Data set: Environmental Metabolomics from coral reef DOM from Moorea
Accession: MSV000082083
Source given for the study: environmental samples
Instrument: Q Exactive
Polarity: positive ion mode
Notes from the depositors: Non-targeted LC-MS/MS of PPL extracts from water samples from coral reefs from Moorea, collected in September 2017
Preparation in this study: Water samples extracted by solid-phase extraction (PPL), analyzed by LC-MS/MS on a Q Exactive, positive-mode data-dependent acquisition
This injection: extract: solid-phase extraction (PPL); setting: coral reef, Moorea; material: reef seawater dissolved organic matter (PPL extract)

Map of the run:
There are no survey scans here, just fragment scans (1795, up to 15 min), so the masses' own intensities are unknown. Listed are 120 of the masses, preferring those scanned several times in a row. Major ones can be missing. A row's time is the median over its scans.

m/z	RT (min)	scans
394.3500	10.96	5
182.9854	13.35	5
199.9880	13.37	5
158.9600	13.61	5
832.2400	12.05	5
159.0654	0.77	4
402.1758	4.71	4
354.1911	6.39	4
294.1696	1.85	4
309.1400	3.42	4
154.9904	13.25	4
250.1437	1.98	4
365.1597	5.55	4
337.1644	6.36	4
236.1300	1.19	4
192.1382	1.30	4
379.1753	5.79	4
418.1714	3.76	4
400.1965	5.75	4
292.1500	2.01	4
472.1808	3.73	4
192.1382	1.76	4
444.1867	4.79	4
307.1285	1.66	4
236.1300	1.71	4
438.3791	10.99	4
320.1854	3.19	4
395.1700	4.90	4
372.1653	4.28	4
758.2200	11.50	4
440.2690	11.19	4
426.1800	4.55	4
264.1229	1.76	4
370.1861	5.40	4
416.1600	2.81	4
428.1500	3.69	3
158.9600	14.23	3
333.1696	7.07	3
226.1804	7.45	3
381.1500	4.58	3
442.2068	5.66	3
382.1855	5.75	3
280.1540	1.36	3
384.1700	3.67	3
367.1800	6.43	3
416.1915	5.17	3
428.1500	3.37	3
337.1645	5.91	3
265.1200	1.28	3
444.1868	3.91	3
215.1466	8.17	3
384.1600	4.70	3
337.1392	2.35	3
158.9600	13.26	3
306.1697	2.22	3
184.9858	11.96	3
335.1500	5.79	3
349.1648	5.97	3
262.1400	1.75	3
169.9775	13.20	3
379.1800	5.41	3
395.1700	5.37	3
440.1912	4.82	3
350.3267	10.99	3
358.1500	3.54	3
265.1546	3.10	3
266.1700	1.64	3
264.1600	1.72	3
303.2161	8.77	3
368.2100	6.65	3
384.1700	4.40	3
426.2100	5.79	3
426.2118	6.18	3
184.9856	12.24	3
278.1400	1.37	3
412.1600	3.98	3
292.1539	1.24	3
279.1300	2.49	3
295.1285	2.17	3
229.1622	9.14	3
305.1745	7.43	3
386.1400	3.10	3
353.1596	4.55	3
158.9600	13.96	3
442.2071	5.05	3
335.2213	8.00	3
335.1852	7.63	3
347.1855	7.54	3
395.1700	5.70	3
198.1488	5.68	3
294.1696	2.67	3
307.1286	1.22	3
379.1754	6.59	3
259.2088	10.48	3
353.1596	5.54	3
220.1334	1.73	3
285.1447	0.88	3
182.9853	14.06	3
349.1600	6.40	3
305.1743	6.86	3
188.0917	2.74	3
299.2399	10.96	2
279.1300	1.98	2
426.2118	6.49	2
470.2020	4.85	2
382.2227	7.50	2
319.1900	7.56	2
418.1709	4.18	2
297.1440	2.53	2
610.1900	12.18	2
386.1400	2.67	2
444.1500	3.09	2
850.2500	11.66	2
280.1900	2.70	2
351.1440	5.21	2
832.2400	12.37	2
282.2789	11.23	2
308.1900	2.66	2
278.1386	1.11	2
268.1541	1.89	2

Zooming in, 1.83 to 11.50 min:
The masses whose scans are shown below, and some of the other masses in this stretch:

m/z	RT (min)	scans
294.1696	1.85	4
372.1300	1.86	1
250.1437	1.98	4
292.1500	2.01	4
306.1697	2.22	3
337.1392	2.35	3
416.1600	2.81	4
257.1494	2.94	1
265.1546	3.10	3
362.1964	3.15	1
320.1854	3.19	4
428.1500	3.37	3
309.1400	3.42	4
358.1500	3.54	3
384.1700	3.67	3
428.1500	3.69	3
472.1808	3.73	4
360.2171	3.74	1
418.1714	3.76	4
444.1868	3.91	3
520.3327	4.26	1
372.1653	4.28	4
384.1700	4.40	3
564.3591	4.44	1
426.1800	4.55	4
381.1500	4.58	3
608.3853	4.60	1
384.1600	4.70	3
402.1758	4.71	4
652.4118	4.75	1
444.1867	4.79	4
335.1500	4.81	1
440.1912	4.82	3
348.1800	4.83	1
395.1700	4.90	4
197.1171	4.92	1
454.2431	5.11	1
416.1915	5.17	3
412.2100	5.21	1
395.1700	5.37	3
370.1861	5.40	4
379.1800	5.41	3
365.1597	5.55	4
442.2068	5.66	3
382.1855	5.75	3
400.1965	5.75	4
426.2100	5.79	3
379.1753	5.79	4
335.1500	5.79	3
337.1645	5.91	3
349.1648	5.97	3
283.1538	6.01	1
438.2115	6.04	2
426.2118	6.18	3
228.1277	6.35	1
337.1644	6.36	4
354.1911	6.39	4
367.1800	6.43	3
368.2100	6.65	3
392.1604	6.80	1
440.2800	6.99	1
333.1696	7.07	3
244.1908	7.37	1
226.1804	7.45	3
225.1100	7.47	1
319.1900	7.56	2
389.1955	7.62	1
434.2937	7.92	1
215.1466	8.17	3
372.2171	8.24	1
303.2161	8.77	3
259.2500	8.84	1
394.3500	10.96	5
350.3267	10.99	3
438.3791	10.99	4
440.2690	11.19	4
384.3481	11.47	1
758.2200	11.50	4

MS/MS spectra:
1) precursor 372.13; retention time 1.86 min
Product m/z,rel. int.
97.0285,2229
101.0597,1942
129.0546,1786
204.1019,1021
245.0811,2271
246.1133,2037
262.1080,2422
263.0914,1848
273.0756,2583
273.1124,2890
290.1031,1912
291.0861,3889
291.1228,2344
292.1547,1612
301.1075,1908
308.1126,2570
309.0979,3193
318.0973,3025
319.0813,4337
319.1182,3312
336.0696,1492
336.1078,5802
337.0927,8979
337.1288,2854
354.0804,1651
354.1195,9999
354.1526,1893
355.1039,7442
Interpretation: Small ions: 129.0546 C6H9O3+, 101.0597 C5H9O2+, 97.0285 C5H5O2+. Formula: undetermined. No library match.

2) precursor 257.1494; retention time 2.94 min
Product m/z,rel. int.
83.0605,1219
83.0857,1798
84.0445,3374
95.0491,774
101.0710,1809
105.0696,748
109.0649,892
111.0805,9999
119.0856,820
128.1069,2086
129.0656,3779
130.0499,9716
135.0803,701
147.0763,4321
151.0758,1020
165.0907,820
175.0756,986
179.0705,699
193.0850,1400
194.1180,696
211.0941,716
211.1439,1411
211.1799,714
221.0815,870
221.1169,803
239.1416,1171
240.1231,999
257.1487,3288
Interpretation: Small ions: 151.0758 C9H11O2+, 147.0763 C5H11N2O3+, 135.0803 C9H11O+, 130.0499 C5H8NO3+, 129.0656 C5H9N2O2+, 128.1069 C7H14NO+, 119.0856 C9H11+, 111.0805 C7H11O+, 109.0649 C7H9O+, 105.0696 C8H9+, 101.0710 C4H9N2O+, 95.0491 C6H7O+, 84.0445 C4H6NO+, 83.0857 C6H11+, 83.0605 C4H7N2+. Possible markers: 84.0445 (glutamate or glutamine fragment). Formula: undetermined. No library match.

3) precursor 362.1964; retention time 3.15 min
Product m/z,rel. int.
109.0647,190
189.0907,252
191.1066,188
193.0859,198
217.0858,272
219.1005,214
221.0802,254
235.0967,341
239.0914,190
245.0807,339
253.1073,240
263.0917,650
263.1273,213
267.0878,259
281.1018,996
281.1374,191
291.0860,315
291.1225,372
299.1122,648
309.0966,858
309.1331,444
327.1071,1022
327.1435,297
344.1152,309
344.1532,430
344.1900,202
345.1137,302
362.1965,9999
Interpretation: Small ions: 109.0647 C7H9O+. Formula: undetermined. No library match.

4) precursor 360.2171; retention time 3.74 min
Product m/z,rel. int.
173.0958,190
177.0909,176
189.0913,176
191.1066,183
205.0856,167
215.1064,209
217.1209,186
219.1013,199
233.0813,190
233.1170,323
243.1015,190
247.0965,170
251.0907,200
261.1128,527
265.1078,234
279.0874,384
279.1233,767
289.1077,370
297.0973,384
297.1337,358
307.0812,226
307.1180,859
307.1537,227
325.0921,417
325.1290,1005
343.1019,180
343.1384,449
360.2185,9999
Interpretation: Formula: undetermined. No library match.

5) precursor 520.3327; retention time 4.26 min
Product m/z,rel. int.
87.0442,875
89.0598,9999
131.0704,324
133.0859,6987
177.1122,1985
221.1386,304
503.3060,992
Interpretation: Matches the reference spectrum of undecaethylene glycol. Formula C22H46O12, ion [M+NH4]+, structure OCCOCCOCCOCCOCCOCCOCCOCCOCCOCCOCCO. Stereochemistry is not determined.
Assigned peaks:
  m/z 503.3060 C22H47O12+
  m/z 221.1386 C10H21O5+ from *CCOCCOCCOCCOCCO
  m/z 177.1122 C8H17O4+ from *CCOCCOCCOCCO
  m/z 133.0859 C6H13O3+ from *CCOCCOCCO
  m/z 131.0704 C6H11O3+
  m/z 89.0598 C4H9O2+ from *CCOCCO
  m/z 87.0442 C4H7O2+

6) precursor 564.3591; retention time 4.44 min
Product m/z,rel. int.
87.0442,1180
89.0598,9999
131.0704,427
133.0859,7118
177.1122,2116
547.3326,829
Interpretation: Level 2: dodecaethylene glycol | C24H50O13 | [M+NH4]+ | OCCOCCOCCOCCOCCOCCOCCOCCOCCOCCOCCOCCO A positional isomer or stereoisomer could give the same spectrum.
Assigned peaks:
  m/z 547.3326 C24H51O13+
  m/z 177.1122 C8H17O4+ from *CCOCCOCCOCCO
  m/z 133.0859 C6H13O3+ from *CCOCCOCCO
  m/z 131.0704 C6H11O3+
  m/z 89.0598 C4H9O2+ from *CCOCCO
  m/z 87.0442 C4H7O2+

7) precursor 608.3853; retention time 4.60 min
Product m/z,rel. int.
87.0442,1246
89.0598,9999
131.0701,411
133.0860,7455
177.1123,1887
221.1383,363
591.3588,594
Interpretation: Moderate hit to HO-PEG13-OH, OCCOCCOCCOCCOCCOCCOCCOCCOCCOCCOCCOCCOCCO; C26H54O14 as [M+NH4]+. The formula is firmer than the structure.
Assigned peaks:
  m/z 221.1383 C10H21O5+
  m/z 177.1123 C8H17O4+
  m/z 133.0860 C6H13O3+
  m/z 89.0598 C4H9O2+
  m/z 87.0442 C4H7O2+

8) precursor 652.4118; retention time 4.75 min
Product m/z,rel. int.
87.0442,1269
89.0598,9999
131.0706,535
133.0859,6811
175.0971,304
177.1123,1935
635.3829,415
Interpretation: Level 3: C28H58O15 | [M+NH4]+ | HO-PEG14-OH or isomer | OCCOCCOCCOCCOCCOCCOCCOCCOCCOCCOCCOCCOCCOCCO.
Assigned peaks:
  m/z 177.1123 C8H17O4+
  m/z 175.0971 C8H15O4+
  m/z 133.0859 C6H13O3+
  m/z 131.0706 C6H11O3+
  m/z 89.0598 C4H9O2+
  m/z 87.0442 C4H7O2+

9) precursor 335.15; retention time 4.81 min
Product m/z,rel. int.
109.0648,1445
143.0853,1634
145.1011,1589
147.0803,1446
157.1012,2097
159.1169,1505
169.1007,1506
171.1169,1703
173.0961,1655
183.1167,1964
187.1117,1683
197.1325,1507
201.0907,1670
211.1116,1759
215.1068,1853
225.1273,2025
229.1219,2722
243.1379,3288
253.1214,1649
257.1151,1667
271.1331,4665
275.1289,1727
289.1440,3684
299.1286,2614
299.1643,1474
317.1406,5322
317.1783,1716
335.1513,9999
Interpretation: Small ions: 171.1169 C13H15+, 169.1007 C13H13+, 159.1169 C12H15+, 157.1012 C12H13+, 145.1011 C11H13+, 143.0853 C11H11+, 109.0648 C7H9O+. Formula: undetermined. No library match.

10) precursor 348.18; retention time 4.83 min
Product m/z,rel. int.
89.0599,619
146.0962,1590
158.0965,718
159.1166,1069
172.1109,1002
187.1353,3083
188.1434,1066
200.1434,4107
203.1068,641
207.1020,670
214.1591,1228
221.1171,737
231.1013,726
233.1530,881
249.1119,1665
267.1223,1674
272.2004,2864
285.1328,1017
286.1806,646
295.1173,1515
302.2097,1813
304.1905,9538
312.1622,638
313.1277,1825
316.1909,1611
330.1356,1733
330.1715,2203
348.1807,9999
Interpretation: Small ions: 159.1166 C12H15+, 158.0965 C11H12N+, 146.0962 C10H12N+, 89.0599 C4H9O2+. Formula: undetermined. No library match.

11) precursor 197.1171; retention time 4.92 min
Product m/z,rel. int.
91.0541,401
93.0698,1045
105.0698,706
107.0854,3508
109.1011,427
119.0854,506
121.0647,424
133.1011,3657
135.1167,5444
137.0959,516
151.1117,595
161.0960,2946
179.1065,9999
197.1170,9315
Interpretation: Neutral formula C11H16O3 ([M+H]+); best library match Loliolide, SMILES CC1(C)CC(O)CC2(C)OC(=O)C=C12.
Assigned peaks:
  m/z 197.1170 C11H17O3+ (precursor)
  m/z 179.1065 C11H15O2+
  m/z 161.0960 C11H13O+
  m/z 151.1117 C10H15O+
  m/z 137.0959 C9H13O+
  m/z 135.1167 C10H15+
  m/z 133.1011 C10H13+
  m/z 121.0647 C8H9O+
  m/z 119.0854 C9H11+
  m/z 109.1011 C8H13+
  m/z 107.0854 C8H11+
  m/z 105.0698 C8H9+
  m/z 93.0698 C7H9+
  m/z 91.0541 C7H7+

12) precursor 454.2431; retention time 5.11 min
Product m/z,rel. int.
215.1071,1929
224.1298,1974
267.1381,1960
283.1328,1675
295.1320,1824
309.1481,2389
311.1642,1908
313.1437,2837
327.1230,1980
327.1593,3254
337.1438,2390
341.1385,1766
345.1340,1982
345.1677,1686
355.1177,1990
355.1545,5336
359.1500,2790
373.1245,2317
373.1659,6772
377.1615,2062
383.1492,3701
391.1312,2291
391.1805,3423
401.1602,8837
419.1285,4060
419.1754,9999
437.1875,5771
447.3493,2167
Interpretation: Formula: undetermined. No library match.

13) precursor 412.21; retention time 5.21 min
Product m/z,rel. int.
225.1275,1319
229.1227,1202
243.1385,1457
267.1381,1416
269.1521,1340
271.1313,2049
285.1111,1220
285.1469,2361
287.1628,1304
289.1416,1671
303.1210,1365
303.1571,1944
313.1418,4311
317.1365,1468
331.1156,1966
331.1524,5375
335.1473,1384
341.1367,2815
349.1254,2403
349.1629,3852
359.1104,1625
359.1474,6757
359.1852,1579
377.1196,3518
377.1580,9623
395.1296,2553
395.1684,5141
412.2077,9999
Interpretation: Formula: undetermined. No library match.

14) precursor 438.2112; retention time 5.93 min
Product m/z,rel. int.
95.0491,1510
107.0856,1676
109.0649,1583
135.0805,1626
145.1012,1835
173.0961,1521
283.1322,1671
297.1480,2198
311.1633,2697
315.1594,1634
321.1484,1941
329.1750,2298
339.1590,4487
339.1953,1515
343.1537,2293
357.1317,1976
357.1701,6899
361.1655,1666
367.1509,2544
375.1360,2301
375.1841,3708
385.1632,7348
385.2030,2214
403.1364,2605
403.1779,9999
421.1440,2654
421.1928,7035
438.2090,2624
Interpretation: Small ions: 145.1012 C11H13+, 135.0805 C9H11O+, 109.0649 C7H9O+, 107.0856 C8H11+, 95.0491 C6H7O+. Formula: undetermined. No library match.

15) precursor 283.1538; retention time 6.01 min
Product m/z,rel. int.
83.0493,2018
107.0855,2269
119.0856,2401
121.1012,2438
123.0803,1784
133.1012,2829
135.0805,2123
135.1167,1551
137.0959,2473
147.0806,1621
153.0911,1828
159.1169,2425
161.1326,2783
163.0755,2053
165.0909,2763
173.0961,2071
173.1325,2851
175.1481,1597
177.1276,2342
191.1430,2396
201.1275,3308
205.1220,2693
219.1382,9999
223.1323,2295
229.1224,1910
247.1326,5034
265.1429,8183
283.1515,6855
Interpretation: Formula C15H22O5, ion [M+H]+. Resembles artemisinin (CC1CCC2C(C)C(=O)OC3OC4(C)CCC1C32OO4) but not peak for peak; possibly an isomer.
Assigned peaks:
  m/z 283.1515 C15H23O5+ (precursor)
  m/z 265.1429 C15H21O4+
  m/z 247.1326 C15H19O3+
  m/z 229.1224 C15H17O2+
  m/z 223.1323 C13H19O3+
  m/z 219.1382 C14H19O2+
  m/z 205.1220 C13H17O2+
  m/z 201.1275 C14H17O+
  m/z 191.1430 C13H19O+
  m/z 177.1276 C12H17O+
  m/z 173.1325 C13H17+
  m/z 173.0961 C12H13O+
  m/z 165.0909 C10H13O2+
  m/z 159.1169 C12H15+
  m/z 135.0805 C9H11O+
  m/z 133.1012 C10H13+
  m/z 123.0803 C8H11O+
  m/z 121.1012 C9H13+
  m/z 107.0855 C8H11+

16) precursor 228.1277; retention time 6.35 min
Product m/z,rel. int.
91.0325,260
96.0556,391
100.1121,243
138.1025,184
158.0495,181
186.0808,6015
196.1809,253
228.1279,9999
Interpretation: Neutral formula C9H17N5S ([M+H]+); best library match Ametryn, SMILES CCNc1nc(NC(C)C)nc(SC)n1. Isomers are not excluded.
Assigned peaks:
  m/z 228.1279 C9H18N5S+ (precursor)
  m/z 186.0808 C6H12N5S+
  m/z 138.1025 C7H12N3+
  m/z 96.0556 C4H6N3+
  m/z 91.0325 C2H7N2S+

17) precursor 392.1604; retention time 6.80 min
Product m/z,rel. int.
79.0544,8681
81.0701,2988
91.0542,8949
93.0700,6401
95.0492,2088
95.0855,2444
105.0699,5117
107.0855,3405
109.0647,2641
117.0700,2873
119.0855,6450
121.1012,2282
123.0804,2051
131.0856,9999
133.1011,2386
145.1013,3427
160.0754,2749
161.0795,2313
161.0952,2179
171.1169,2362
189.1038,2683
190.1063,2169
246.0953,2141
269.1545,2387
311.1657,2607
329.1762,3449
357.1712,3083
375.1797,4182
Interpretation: Small ions: 171.1169 C13H15+, 160.0754 C10H10NO+, 145.1013 C11H13+, 133.1011 C10H13+, 131.0856 C10H11+, 123.0804 C8H11O+, 121.1012 C9H13+, 119.0855 C9H11+, 117.0700 C9H9+, 109.0647 C7H9O+, 107.0855 C8H11+, 105.0699 C8H9+, 95.0855 C7H11+, 95.0492 C6H7O+, 93.0700 C7H9+, 91.0542 C7H7+, 81.0701 C6H9+, 79.0544 C6H7+. Possible markers: 91.0542 (benzyl or tropylium). Formula: undetermined. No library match.

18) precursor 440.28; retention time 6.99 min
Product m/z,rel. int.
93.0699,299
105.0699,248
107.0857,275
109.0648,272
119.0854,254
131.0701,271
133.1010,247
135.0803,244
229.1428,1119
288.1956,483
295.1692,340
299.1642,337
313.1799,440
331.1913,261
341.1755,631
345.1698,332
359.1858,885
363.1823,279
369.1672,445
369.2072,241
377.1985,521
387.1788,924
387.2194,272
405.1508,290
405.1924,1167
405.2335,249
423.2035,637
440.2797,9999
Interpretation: Small ions: 135.0803 C9H11O+, 133.1010 C10H13+, 131.0701 C6H11O3+, 119.0854 C9H11+, 109.0648 C7H9O+, 107.0857 C8H11+, 105.0699 C8H9+, 93.0699 C7H9+. Formula: undetermined. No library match.

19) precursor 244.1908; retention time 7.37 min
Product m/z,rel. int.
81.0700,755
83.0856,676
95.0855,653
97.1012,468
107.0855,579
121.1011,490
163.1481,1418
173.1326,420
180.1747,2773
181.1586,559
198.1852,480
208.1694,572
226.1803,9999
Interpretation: Putatively N-Undecanoylglycine (C13H25NO3, [M+H]+): CCCCCCCCCCC(=O)NCC(=O)O Chain, branch and double-bond positions are not determined.
Assigned peaks:
  m/z 226.1803 C13H24NO2+
  m/z 198.1852 C12H24NO+
  m/z 181.1586 C12H21O+
  m/z 180.1747 C12H22N+
  m/z 173.1326 C13H17+
  m/z 163.1481 C12H19+
  m/z 121.1011 C9H13+
  m/z 107.0855 C8H11+
  m/z 97.1012 C7H13+
  m/z 95.0855 C7H11+
  m/z 83.0856 C6H11+
  m/z 81.0700 C6H9+

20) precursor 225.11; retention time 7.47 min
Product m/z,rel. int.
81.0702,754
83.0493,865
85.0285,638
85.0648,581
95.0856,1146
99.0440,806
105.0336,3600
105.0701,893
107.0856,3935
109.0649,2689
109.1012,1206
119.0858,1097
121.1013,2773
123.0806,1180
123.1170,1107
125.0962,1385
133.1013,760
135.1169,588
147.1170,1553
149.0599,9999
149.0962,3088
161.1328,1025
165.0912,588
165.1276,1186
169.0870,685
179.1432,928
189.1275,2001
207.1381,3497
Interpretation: Small ions: 125.0962 C8H13O+, 123.1170 C9H15+, 109.1012 C8H13+, 99.0440 C5H7O2+, 95.0856 C7H11+, 85.0648 C5H9O+, 85.0285 C4H5O2+, 83.0493 C5H7O+, 81.0702 C6H9+. Formula: undetermined. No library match.

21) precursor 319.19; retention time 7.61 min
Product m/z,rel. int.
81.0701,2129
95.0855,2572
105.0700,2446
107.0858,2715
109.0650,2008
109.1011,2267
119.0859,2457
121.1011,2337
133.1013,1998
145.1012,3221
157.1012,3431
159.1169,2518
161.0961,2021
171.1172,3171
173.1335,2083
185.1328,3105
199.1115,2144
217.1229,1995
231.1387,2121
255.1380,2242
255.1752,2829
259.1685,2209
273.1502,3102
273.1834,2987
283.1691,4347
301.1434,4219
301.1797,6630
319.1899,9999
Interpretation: Small ions: 171.1172 C13H15+, 159.1169 C12H15+, 157.1012 C12H13+, 145.1012 C11H13+, 133.1013 C10H13+, 121.1011 C9H13+, 119.0859 C9H11+, 109.1011 C8H13+, 109.0650 C7H9O+, 107.0858 C8H11+, 105.0700 C8H9+, 95.0855 C7H11+, 81.0701 C6H9+. Formula: undetermined. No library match.

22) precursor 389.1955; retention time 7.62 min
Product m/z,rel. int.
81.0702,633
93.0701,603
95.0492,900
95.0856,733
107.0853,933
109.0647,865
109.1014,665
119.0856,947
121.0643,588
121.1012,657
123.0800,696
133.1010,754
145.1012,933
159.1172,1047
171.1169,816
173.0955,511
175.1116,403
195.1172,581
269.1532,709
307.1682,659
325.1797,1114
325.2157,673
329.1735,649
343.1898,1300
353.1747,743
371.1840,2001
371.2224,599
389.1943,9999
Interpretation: Small ions: 171.1169 C13H15+, 159.1172 C12H15+, 145.1012 C11H13+, 133.1010 C10H13+, 123.0800 C8H11O+, 121.1012 C9H13+, 121.0643 C8H9O+, 119.0856 C9H11+, 109.1014 C8H13+, 109.0647 C7H9O+, 107.0853 C8H11+, 95.0856 C7H11+, 95.0492 C6H7O+, 93.0701 C7H9+, 81.0702 C6H9+. Formula: undetermined. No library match.

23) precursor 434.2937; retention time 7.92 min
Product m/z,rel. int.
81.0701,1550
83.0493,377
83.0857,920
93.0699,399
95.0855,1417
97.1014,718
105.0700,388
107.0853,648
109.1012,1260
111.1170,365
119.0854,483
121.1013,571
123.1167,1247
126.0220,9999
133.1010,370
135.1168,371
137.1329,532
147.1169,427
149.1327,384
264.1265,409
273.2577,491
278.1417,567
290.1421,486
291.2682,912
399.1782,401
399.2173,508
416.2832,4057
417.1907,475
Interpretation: Small ions: 137.1329 C10H17+, 123.1167 C9H15+, 121.1013 C9H13+, 109.1012 C8H13+, 107.0853 C8H11+, 97.1014 C7H13+, 95.0855 C7H11+, 83.0857 C6H11+, 81.0701 C6H9+. Formula: undetermined. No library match.

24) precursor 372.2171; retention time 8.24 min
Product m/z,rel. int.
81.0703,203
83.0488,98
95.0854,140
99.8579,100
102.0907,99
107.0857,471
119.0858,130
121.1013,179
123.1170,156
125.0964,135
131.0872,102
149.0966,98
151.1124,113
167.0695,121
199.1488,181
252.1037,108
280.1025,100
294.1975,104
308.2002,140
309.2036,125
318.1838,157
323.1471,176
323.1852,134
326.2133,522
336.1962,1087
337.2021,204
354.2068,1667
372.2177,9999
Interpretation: Small ions: 149.0966 C10H13O+, 125.0964 C8H13O+, 123.1170 C9H15+, 121.1013 C9H13+, 119.0858 C9H11+, 107.0857 C8H11+, 95.0854 C7H11+, 83.0488 C5H7O+, 81.0703 C6H9+. Formula: undetermined. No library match.

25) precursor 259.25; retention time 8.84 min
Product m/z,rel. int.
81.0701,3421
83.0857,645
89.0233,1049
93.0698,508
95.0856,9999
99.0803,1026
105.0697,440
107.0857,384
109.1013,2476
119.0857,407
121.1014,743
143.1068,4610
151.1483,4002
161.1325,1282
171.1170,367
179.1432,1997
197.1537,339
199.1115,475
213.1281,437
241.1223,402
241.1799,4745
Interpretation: Formula: undetermined. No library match.

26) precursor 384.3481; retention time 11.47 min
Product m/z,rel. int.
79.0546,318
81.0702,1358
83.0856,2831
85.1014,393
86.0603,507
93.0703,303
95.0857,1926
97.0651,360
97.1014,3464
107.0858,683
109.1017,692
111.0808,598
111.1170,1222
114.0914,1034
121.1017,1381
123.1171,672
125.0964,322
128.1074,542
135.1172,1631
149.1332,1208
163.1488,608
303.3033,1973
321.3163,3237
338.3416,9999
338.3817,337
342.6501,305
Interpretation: Small ions: 135.1172 C10H15+, 128.1074 C7H14NO+, 123.1171 C9H15+, 121.1017 C9H13+, 114.0914 C6H12NO+, 111.1170 C8H15+, 111.0808 C7H11O+, 109.1017 C8H13+, 107.0858 C8H11+, 97.1014 C7H13+, 95.0857 C7H11+, 86.0603 C4H8NO+, 83.0856 C6H11+, 81.0702 C6H9+. Formula: undetermined. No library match.

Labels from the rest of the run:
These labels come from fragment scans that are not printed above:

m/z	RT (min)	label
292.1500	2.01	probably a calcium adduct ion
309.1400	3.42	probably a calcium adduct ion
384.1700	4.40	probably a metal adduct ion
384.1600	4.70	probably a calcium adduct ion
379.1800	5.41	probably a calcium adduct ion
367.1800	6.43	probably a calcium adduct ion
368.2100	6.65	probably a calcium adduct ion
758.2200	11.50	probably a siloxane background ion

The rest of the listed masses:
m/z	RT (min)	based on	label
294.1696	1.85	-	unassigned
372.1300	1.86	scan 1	unassigned
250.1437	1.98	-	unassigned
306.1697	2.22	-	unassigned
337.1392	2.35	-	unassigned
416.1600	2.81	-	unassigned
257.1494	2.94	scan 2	unassigned
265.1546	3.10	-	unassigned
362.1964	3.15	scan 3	unassigned
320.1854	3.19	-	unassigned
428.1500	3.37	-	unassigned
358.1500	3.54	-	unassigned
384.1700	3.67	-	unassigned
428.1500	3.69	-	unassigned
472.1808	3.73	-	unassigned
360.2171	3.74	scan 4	unassigned
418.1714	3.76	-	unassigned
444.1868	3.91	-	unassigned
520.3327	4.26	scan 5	putatively undecaethylene glycol, C22H46O12 [M+NH4]+, usually a lab contaminant
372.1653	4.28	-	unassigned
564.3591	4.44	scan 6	putatively dodecaethylene glycol, C24H50O13 [M+NH4]+, usually a lab contaminant
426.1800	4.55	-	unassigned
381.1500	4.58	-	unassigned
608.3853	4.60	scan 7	tentatively HO-PEG13-OH or an isomer, C26H54O14 [M+NH4]+, usually a lab contaminant
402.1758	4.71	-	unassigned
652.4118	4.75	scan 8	tentatively HO-PEG14-OH or an isomer, C28H58O15 [M+NH4]+, usually a lab contaminant
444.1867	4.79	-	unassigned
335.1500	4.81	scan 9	unassigned
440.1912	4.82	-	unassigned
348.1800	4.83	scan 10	unassigned
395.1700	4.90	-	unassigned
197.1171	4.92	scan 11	putatively Loliolide, C11H16O3 [M+H]+
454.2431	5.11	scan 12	unassigned
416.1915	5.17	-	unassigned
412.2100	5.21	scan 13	unassigned
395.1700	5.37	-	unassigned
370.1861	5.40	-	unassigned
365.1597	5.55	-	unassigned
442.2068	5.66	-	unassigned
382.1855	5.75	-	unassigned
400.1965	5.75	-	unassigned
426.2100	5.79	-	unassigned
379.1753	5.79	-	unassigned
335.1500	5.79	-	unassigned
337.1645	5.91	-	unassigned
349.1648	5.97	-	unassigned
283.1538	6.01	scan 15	tentatively artemisinin or an isomer, C15H22O5 [M+H]+
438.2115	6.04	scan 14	unassigned
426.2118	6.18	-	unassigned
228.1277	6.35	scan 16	putatively Ametryn, C9H17N5S [M+H]+
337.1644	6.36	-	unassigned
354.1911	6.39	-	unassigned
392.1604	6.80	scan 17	unassigned
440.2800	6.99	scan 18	unassigned
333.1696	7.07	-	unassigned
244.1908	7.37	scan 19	putatively N-Undecanoylglycine or an isomer, C13H25NO3 [M+H]+
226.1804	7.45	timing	probably [M+H-H2O]+ of the molecule that gives 244.1908 (putatively N-Undecanoylglycine or an isomer)
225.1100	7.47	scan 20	unassigned
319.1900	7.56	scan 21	unassigned
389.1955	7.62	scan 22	unassigned
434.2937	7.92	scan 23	unassigned
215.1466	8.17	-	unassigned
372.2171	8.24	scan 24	unassigned
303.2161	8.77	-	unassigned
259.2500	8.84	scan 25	unassigned
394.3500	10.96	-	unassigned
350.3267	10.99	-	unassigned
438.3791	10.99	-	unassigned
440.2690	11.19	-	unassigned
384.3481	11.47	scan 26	unassigned

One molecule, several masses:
- At 7.37 min, 2 masses probably come from one molecule, putatively N-Undecanoylglycine or an isomer (C13H25NO3): 244.1908 [M+H]+ and 226.1804 [M+H-H2O]+.